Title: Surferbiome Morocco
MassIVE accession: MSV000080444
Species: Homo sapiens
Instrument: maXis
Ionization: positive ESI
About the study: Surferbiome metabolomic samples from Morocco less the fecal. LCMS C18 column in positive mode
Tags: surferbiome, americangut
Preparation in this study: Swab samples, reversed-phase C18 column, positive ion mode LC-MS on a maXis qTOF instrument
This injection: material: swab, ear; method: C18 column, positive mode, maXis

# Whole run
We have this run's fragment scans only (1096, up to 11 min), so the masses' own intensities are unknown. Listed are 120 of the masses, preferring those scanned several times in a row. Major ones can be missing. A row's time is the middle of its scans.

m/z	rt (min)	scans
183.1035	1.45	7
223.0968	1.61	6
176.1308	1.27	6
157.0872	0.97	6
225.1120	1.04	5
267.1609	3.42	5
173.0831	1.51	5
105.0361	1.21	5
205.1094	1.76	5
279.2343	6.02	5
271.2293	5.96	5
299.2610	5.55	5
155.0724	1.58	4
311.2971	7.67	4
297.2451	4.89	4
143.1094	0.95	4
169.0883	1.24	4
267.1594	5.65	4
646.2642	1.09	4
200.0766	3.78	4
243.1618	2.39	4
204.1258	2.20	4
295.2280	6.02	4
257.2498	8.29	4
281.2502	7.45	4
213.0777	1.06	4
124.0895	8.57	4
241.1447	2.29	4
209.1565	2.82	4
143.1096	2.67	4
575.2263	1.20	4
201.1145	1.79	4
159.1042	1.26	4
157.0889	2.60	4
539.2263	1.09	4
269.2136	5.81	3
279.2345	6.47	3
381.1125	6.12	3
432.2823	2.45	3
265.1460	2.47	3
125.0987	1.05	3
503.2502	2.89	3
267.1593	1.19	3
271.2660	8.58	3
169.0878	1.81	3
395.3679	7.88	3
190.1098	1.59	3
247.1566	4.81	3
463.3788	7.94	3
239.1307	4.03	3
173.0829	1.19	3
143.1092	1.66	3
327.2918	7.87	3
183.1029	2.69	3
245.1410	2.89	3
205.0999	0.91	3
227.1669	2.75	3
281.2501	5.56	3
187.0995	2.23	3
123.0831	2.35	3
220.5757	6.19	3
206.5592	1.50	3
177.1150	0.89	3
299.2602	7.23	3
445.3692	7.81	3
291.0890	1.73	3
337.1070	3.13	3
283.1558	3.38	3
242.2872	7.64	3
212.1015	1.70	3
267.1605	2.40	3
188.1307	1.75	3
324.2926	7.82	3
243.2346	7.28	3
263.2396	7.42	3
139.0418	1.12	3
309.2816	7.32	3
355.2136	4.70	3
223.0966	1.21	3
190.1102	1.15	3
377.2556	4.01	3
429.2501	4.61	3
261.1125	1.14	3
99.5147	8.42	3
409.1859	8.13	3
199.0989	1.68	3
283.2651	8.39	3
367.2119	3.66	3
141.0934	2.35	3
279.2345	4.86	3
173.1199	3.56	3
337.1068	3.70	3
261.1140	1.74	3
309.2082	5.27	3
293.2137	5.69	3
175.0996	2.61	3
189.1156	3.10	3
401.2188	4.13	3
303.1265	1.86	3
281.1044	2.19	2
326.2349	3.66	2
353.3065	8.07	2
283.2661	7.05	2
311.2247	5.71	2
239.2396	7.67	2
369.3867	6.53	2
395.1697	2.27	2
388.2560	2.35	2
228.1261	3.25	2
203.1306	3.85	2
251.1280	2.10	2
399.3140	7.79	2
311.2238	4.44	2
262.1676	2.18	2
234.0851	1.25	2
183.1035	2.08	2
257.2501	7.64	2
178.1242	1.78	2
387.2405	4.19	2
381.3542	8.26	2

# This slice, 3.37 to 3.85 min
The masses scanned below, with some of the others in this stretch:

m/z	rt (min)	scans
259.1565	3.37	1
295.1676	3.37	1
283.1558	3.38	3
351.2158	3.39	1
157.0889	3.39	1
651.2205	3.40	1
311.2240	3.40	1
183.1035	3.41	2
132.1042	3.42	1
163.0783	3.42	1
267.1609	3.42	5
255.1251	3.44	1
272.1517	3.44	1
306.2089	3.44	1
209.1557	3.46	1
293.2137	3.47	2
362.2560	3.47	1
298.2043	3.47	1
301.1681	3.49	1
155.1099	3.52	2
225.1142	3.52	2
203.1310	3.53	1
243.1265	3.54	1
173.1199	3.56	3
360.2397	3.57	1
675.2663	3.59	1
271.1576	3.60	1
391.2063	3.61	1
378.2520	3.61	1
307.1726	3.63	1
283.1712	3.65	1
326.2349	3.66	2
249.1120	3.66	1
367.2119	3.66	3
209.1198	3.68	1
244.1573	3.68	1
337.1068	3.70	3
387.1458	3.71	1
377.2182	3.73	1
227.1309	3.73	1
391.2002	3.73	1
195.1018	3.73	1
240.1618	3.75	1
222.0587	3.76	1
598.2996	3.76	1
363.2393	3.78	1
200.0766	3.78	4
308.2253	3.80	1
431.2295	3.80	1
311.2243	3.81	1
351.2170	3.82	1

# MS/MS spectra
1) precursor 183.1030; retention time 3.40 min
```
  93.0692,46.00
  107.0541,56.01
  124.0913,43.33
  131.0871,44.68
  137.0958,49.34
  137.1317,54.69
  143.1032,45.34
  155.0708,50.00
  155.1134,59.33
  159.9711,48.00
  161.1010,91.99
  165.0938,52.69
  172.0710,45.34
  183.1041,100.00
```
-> Ion formula probably C10H15O3+. Some main peaks are unassigned, so the spectrum may be mixed.

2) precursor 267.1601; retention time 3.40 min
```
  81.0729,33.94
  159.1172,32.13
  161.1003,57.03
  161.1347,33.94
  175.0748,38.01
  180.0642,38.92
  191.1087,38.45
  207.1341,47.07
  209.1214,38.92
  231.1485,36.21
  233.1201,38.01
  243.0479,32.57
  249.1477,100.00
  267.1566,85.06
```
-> No formula scored well. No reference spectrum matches.

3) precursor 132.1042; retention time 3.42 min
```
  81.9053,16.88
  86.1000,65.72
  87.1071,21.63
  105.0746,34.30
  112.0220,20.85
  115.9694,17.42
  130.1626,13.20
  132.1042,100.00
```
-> The ion is C6H14NO2+. This scan alone may not settle the call.

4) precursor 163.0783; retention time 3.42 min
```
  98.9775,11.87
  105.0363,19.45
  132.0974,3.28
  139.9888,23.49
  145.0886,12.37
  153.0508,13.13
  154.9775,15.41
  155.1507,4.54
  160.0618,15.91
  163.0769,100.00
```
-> Ion formula probably C10H11O2+. This scan alone may not settle the call. Some main peaks are unassigned, so the spectrum may be mixed.

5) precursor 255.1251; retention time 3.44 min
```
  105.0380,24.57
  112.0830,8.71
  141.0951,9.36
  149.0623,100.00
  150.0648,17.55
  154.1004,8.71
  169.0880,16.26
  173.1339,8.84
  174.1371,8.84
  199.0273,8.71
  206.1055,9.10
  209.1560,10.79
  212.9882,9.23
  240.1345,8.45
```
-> Ion C13H19O5+, likely [M+H]+ of C13H18O5; structure open. This scan alone may not settle the call. Confidence 0.72.
Structure candidates for C13H18O5 [M+H]+, most likely first:
  2-[2-(2-hydroxyethoxy)ethoxy]ethyl benzoate, O=C(OCCOCCOCCO)c1ccccc1, p=0.17
  none of these, p=0.83
Annotated peaks:
  169.0880: C9H13O3+
  149.0623: C9H9O2+

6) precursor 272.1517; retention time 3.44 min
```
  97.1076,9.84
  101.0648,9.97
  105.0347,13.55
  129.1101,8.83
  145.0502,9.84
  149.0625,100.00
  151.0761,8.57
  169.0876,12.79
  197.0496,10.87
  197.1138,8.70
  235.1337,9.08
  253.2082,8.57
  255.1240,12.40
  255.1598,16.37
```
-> Elutes with scan 5, and together they fit one molecule, C13H18O5, as [M+H]+ there and [M+NH4]+ here. [M+NH4]+ of C13H18O5; best candidate, uncertain: 2-[2-(2-hydroxyethoxy)ethoxy]ethyl benzoate, O=C(OCCOCCOCCO)c1ccccc1. This scan alone may not settle the call. Confidence 0.69.
Structure candidates for C13H18O5 [M+NH4]+, most likely first:
  2-[2-(2-hydroxyethoxy)ethoxy]ethyl benzoate, O=C(OCCOCCOCCO)c1ccccc1, p=0.69
  none of these, p=0.31
Annotated peaks:
  255.1240: C13H19O5+
  169.0876: C9H13O3+
  151.0761: C9H11O2+
  149.0625: C9H9O2+
  145.0502: C6H9O4+
  105.0347: C7H5O+

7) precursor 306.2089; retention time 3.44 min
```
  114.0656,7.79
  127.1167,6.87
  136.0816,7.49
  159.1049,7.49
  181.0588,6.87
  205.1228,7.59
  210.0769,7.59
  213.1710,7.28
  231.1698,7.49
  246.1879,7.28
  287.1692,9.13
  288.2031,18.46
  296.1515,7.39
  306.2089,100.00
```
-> Ion formula probably C18H28NO3+.

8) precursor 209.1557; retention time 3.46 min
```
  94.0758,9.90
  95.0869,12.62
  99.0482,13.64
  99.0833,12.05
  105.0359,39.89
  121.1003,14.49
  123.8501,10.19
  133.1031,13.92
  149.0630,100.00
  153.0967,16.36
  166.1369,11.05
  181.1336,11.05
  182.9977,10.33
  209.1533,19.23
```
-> Ion formula probably C13H21O2+. Some main peaks are unassigned, so the spectrum may be mixed.

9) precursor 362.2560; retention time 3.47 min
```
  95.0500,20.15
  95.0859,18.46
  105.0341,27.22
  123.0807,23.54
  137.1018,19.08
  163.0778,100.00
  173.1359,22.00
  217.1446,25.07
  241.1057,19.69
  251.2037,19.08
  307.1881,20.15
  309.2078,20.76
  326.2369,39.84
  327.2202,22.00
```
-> Ion formula probably C18H36NO6+. This scan alone may not settle the call. Confidence 0.77.
Annotated peaks:
  327.2202: C18H31O5+
  326.2369: C18H32NO4+
  309.2078: C18H29O4+
  251.2037: C16H27O2+
  217.1446: C11H21O4+
  163.0778: C10H11O2+
  123.0807: C8H11O+
  105.0341: C7H5O+
  95.0859: C7H11+
  95.0500: C6H7O+

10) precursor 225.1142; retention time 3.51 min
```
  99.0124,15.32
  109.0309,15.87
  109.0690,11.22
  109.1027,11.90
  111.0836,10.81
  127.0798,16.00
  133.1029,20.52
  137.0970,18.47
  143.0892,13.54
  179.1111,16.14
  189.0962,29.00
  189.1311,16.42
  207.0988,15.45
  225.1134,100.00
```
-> Ion formula probably C12H17O4+.

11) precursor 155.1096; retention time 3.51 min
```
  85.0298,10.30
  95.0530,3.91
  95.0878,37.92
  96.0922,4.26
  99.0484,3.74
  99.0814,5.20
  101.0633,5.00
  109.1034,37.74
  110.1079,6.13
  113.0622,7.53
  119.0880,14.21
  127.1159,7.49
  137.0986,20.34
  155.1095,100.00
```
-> Ion C9H15O2+, likely [M+H]+ of C9H14O2; structure open. Confidence 0.89.
Structure candidates for C9H14O2 [M+H]+, most likely first:
  5-pent-1-enyloxolan-2-one, CCCC=CC1CCC(=O)O1, p=0.14
  5-(3-methylbut-1-enyl)oxolan-2-one, CC(C)C=CC1CCC(=O)O1, p=0.04
  none of these, p=0.82
Annotated peaks:
  155.1095: C9H15O2+ precursor
  137.0986: C9H13O+
  119.0880: C9H11+
  113.0622: C6H9O2+
  109.1034: C8H13+
  99.0814: C6H11O+
  95.0878: C7H11+
  85.0298: C4H5O2+

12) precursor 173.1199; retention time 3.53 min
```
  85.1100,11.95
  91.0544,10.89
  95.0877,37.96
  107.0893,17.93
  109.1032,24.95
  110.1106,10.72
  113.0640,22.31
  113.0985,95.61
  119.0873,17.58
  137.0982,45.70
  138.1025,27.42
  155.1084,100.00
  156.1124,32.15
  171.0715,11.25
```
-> Ion C9H17O3+, likely [M+H]+ of C9H16O3; structure open. Confidence 0.88.
Annotated peaks:
  155.1084: C9H15O2+
  137.0982: C9H13O+
  119.0873: C9H11+
  113.0985: C7H13O+
  109.1032: C8H13+
  95.0877: C7H11+
  91.0544: C7H7+

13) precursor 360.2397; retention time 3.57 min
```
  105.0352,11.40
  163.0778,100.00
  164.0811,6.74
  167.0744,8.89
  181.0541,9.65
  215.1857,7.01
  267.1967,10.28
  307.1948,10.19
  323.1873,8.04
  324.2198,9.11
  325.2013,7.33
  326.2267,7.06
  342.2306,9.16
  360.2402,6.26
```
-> Ion formula probably C18H34NO6+. Another ion of the same compound would help confirm this. Confidence 0.67.
Annotated peaks:
  360.2402: C18H34NO6+ precursor
  342.2306: C18H32NO5+
  325.2013: C18H29O5+
  324.2198: C18H30NO4+
  307.1948: C18H27O4+
  267.1967: C16H27O3+
  163.0778: C10H11O2+
  105.0352: C7H5O+

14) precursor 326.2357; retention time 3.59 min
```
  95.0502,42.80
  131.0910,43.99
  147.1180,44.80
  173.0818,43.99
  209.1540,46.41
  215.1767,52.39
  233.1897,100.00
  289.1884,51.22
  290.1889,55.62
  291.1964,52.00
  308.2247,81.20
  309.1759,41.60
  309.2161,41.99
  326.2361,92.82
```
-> The ion is C18H32NO4+. Confidence 0.90.
Annotated peaks:
  326.2361: C18H32NO4+ precursor
  308.2247: C18H30NO3+
  291.1964: C18H27O3+
  233.1897: C16H25O+
  209.1540: C13H21O2+
  173.0818: C8H13O4+
  147.1180: C11H15+
  95.0502: C6H7O+

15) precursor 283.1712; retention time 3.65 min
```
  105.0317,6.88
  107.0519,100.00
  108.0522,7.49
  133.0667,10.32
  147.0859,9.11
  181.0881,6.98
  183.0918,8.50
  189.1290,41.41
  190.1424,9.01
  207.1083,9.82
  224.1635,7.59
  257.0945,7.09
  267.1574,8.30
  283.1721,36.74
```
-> Ion formula probably C19H23O2+. This scan alone may not settle the call. Some main peaks are unassigned, so the spectrum may be mixed.

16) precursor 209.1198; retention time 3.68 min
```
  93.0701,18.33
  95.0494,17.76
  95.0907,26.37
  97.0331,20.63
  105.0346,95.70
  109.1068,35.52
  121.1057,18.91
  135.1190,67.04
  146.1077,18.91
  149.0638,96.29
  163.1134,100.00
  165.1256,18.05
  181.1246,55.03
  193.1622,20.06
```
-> Ion formula probably C12H17O3+.

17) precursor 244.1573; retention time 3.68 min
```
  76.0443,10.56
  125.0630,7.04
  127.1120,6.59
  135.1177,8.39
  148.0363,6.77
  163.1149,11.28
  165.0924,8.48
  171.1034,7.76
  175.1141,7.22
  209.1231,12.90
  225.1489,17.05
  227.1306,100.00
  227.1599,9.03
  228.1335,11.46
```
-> Ion formula probably C12H22NO4+. Confidence 0.64.
Annotated peaks:
  227.1306: C12H19O4+
  171.1034: C9H15O3+
  165.0924: C10H13O2+
  135.1177: C10H15+
  127.1120: C8H15O+

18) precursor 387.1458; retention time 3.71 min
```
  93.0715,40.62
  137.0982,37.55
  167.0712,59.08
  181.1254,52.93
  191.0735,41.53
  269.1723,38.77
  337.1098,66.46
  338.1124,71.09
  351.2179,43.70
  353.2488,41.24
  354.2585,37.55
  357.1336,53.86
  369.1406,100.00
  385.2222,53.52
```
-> Ion formula probably C21H23O7+. This scan alone may not settle the call.

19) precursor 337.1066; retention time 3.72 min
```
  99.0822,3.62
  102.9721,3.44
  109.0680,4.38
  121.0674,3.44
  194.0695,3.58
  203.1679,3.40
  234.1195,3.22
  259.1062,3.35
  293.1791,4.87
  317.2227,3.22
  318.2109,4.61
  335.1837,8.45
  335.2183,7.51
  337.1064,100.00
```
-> The ion is C18H18NaO5+. Another ion of the same compound would help confirm this.

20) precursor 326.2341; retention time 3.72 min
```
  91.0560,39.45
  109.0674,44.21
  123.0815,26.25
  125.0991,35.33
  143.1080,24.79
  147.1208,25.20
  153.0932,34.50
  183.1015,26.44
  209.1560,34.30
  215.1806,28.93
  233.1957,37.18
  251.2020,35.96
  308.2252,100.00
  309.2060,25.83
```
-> The ion is C18H32NO4+. Confidence 0.93.
Annotated peaks:
  309.2060: C18H29O4+
  308.2252: C18H30NO3+
  251.2020: C16H27O2+
  215.1806: C16H23+
  209.1560: C13H21O2+
  183.1015: C10H15O3+
  153.0932: C9H13O2+
  143.1080: C8H15O2+
  123.0815: C8H11O+
  109.0674: C7H9O+
  91.0560: C7H7+

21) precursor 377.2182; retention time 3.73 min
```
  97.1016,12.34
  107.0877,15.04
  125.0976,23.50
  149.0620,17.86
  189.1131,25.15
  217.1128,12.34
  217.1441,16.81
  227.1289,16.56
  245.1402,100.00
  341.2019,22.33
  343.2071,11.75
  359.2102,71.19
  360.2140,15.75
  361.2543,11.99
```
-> Losses from the precursor: H2O to 359.2102. By mass alone: 107.0877 C8H11+, 97.1016 C7H13+. No formula scored well. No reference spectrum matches.

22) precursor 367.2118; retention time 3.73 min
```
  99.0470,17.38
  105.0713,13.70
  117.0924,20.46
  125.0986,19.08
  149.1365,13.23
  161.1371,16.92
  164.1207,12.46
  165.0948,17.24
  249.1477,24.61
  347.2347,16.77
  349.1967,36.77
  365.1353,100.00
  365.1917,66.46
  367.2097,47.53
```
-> Ion formula probably C20H31O6+. The call may need more than this one scan. Some main peaks are unassigned, so the spectrum may be mixed.

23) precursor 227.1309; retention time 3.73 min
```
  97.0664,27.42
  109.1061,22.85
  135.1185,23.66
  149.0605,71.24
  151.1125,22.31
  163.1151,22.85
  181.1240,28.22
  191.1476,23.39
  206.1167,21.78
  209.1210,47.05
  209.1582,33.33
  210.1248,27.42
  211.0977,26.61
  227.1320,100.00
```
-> Ion formula probably C12H19O4+. Some main peaks are unassigned, so the spectrum may be mixed.

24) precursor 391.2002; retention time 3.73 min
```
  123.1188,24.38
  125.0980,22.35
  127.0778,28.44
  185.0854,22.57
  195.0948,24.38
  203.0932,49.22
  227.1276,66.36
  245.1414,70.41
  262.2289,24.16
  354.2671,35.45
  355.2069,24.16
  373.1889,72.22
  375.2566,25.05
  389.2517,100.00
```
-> Losses from the precursor: H2O to 373.1889, C6H10O4 to 245.1414. By mass alone: 127.0778 C7H11O2+, 123.1188 C9H15+. No formula scored well. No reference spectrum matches.

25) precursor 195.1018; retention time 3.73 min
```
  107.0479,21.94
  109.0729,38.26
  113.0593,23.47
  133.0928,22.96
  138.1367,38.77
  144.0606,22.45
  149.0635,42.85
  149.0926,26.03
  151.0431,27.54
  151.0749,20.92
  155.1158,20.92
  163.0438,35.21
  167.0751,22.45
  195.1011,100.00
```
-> Ion formula probably C11H15O3+. This scan alone may not settle the call. Some main peaks are unassigned, so the spectrum may be mixed.

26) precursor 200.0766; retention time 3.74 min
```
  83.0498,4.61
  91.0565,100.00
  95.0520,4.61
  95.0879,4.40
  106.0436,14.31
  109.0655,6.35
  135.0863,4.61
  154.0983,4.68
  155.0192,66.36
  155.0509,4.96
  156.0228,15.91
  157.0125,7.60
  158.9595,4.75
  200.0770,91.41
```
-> The ion is C9H14NO2S+. Confidence 1.00. Class: Benzene and substituted derivatives.
Annotated peaks:
  200.0770: C9H14NO2S+ precursor
  109.0655: C7H9O+
  95.0879: C7H11+
  91.0565: C7H7+
  83.0498: C5H7O+

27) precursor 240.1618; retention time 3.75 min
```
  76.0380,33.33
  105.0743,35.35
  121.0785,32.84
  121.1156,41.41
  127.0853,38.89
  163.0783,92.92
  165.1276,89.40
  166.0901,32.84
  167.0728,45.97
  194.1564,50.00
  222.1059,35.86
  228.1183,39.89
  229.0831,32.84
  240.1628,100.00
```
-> Ion formula probably C13H22NO3+. Some main peaks are unassigned, so the spectrum may be mixed.

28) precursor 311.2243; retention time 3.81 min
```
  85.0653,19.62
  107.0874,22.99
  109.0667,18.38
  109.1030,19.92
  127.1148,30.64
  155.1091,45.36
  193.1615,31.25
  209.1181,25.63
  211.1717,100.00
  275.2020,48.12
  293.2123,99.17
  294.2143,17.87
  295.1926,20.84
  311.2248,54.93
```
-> The ion is C18H31O4+. Confidence 0.99.
Annotated peaks:
  311.2248: C18H31O4+ precursor
  295.1926: C17H27O4+
  293.2123: C18H29O3+
  275.2020: C18H27O2+
  211.1717: C13H23O2+
  209.1181: C12H17O3+
  193.1615: C13H21O+
  155.1091: C9H15O2+
  109.1030: C8H13+
  109.0667: C7H9O+
  107.0874: C8H11+
  85.0653: C5H9O+

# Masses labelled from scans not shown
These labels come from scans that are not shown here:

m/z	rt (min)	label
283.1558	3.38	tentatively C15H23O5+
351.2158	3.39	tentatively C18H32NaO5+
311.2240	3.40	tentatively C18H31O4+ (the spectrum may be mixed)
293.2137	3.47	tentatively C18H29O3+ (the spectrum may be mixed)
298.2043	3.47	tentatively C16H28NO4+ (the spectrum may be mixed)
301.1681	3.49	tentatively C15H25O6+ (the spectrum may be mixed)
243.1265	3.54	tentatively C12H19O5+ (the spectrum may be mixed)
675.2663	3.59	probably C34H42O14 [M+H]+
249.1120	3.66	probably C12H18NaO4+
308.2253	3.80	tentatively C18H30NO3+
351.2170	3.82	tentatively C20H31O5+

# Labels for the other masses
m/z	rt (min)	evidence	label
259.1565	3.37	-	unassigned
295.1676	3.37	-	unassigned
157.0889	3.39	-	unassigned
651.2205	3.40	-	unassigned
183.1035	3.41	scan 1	tentatively C10H15O3+ (the spectrum may be mixed)
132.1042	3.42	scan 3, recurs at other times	probably C6H14NO2+ (perhaps background, or a peak's tail)
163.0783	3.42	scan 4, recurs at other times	tentatively C10H11O2+ (the spectrum may be mixed) (perhaps background, or a peak's tail)
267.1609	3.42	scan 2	unassigned
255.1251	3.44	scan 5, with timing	probably [M+H]+ of the molecule that gives 272.1517 (tentatively 2-[2-(2-hydroxyethoxy)ethoxy]ethyl benzoate), usually a lab contaminant
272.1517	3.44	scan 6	tentatively 2-[2-(2-hydroxyethoxy)ethoxy]ethyl benzoate, C13H18O5 [M+NH4]+, usually a lab contaminant
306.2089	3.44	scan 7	tentatively C18H28NO3+
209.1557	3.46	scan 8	tentatively C13H21O2+ (the spectrum may be mixed)
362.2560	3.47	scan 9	tentatively C18H36NO6+
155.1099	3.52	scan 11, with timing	probably [M+H-H2O]+ of the molecule that gives 173.1199 (C9H16O3)
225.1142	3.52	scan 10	tentatively C12H17O4+
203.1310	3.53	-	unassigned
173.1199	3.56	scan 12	probably C9H16O3 [M+H]+
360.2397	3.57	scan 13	tentatively C18H34NO6+
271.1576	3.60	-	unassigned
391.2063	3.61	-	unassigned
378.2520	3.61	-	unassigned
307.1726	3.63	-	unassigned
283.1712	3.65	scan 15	tentatively C19H23O2+ (the spectrum may be mixed)
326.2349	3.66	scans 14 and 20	C18H32NO4+
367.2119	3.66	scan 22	tentatively C20H31O6+ (the spectrum may be mixed)
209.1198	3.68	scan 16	tentatively C12H17O3+
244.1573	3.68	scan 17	tentatively C12H22NO4+
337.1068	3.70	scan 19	probably C18H18NaO5+
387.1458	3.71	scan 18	tentatively C21H23O7+
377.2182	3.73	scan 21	unassigned
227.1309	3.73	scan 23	tentatively C12H19O4+ (the spectrum may be mixed)
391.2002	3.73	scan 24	unassigned
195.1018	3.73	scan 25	tentatively C11H15O3+ (the spectrum may be mixed)
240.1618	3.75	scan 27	tentatively C13H22NO3+ (the spectrum may be mixed)
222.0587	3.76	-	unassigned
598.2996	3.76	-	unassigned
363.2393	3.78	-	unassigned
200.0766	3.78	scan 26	C9H14NO2S+
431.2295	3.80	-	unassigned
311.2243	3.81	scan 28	C18H31O4+

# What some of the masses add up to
- At 3.44 min, 2 masses probably come from one molecule, tentatively 2-[2-(2-hydroxyethoxy)ethoxy]ethyl benzoate (C13H18O5), usually a lab contaminant: 272.1517 [M+NH4]+ and 255.1251 [M+H]+.
- At 3.56 min, 2 masses probably come from one molecule, C9H16O3: 173.1199 [M+H]+ and 155.1099 [M+H-H2O]+.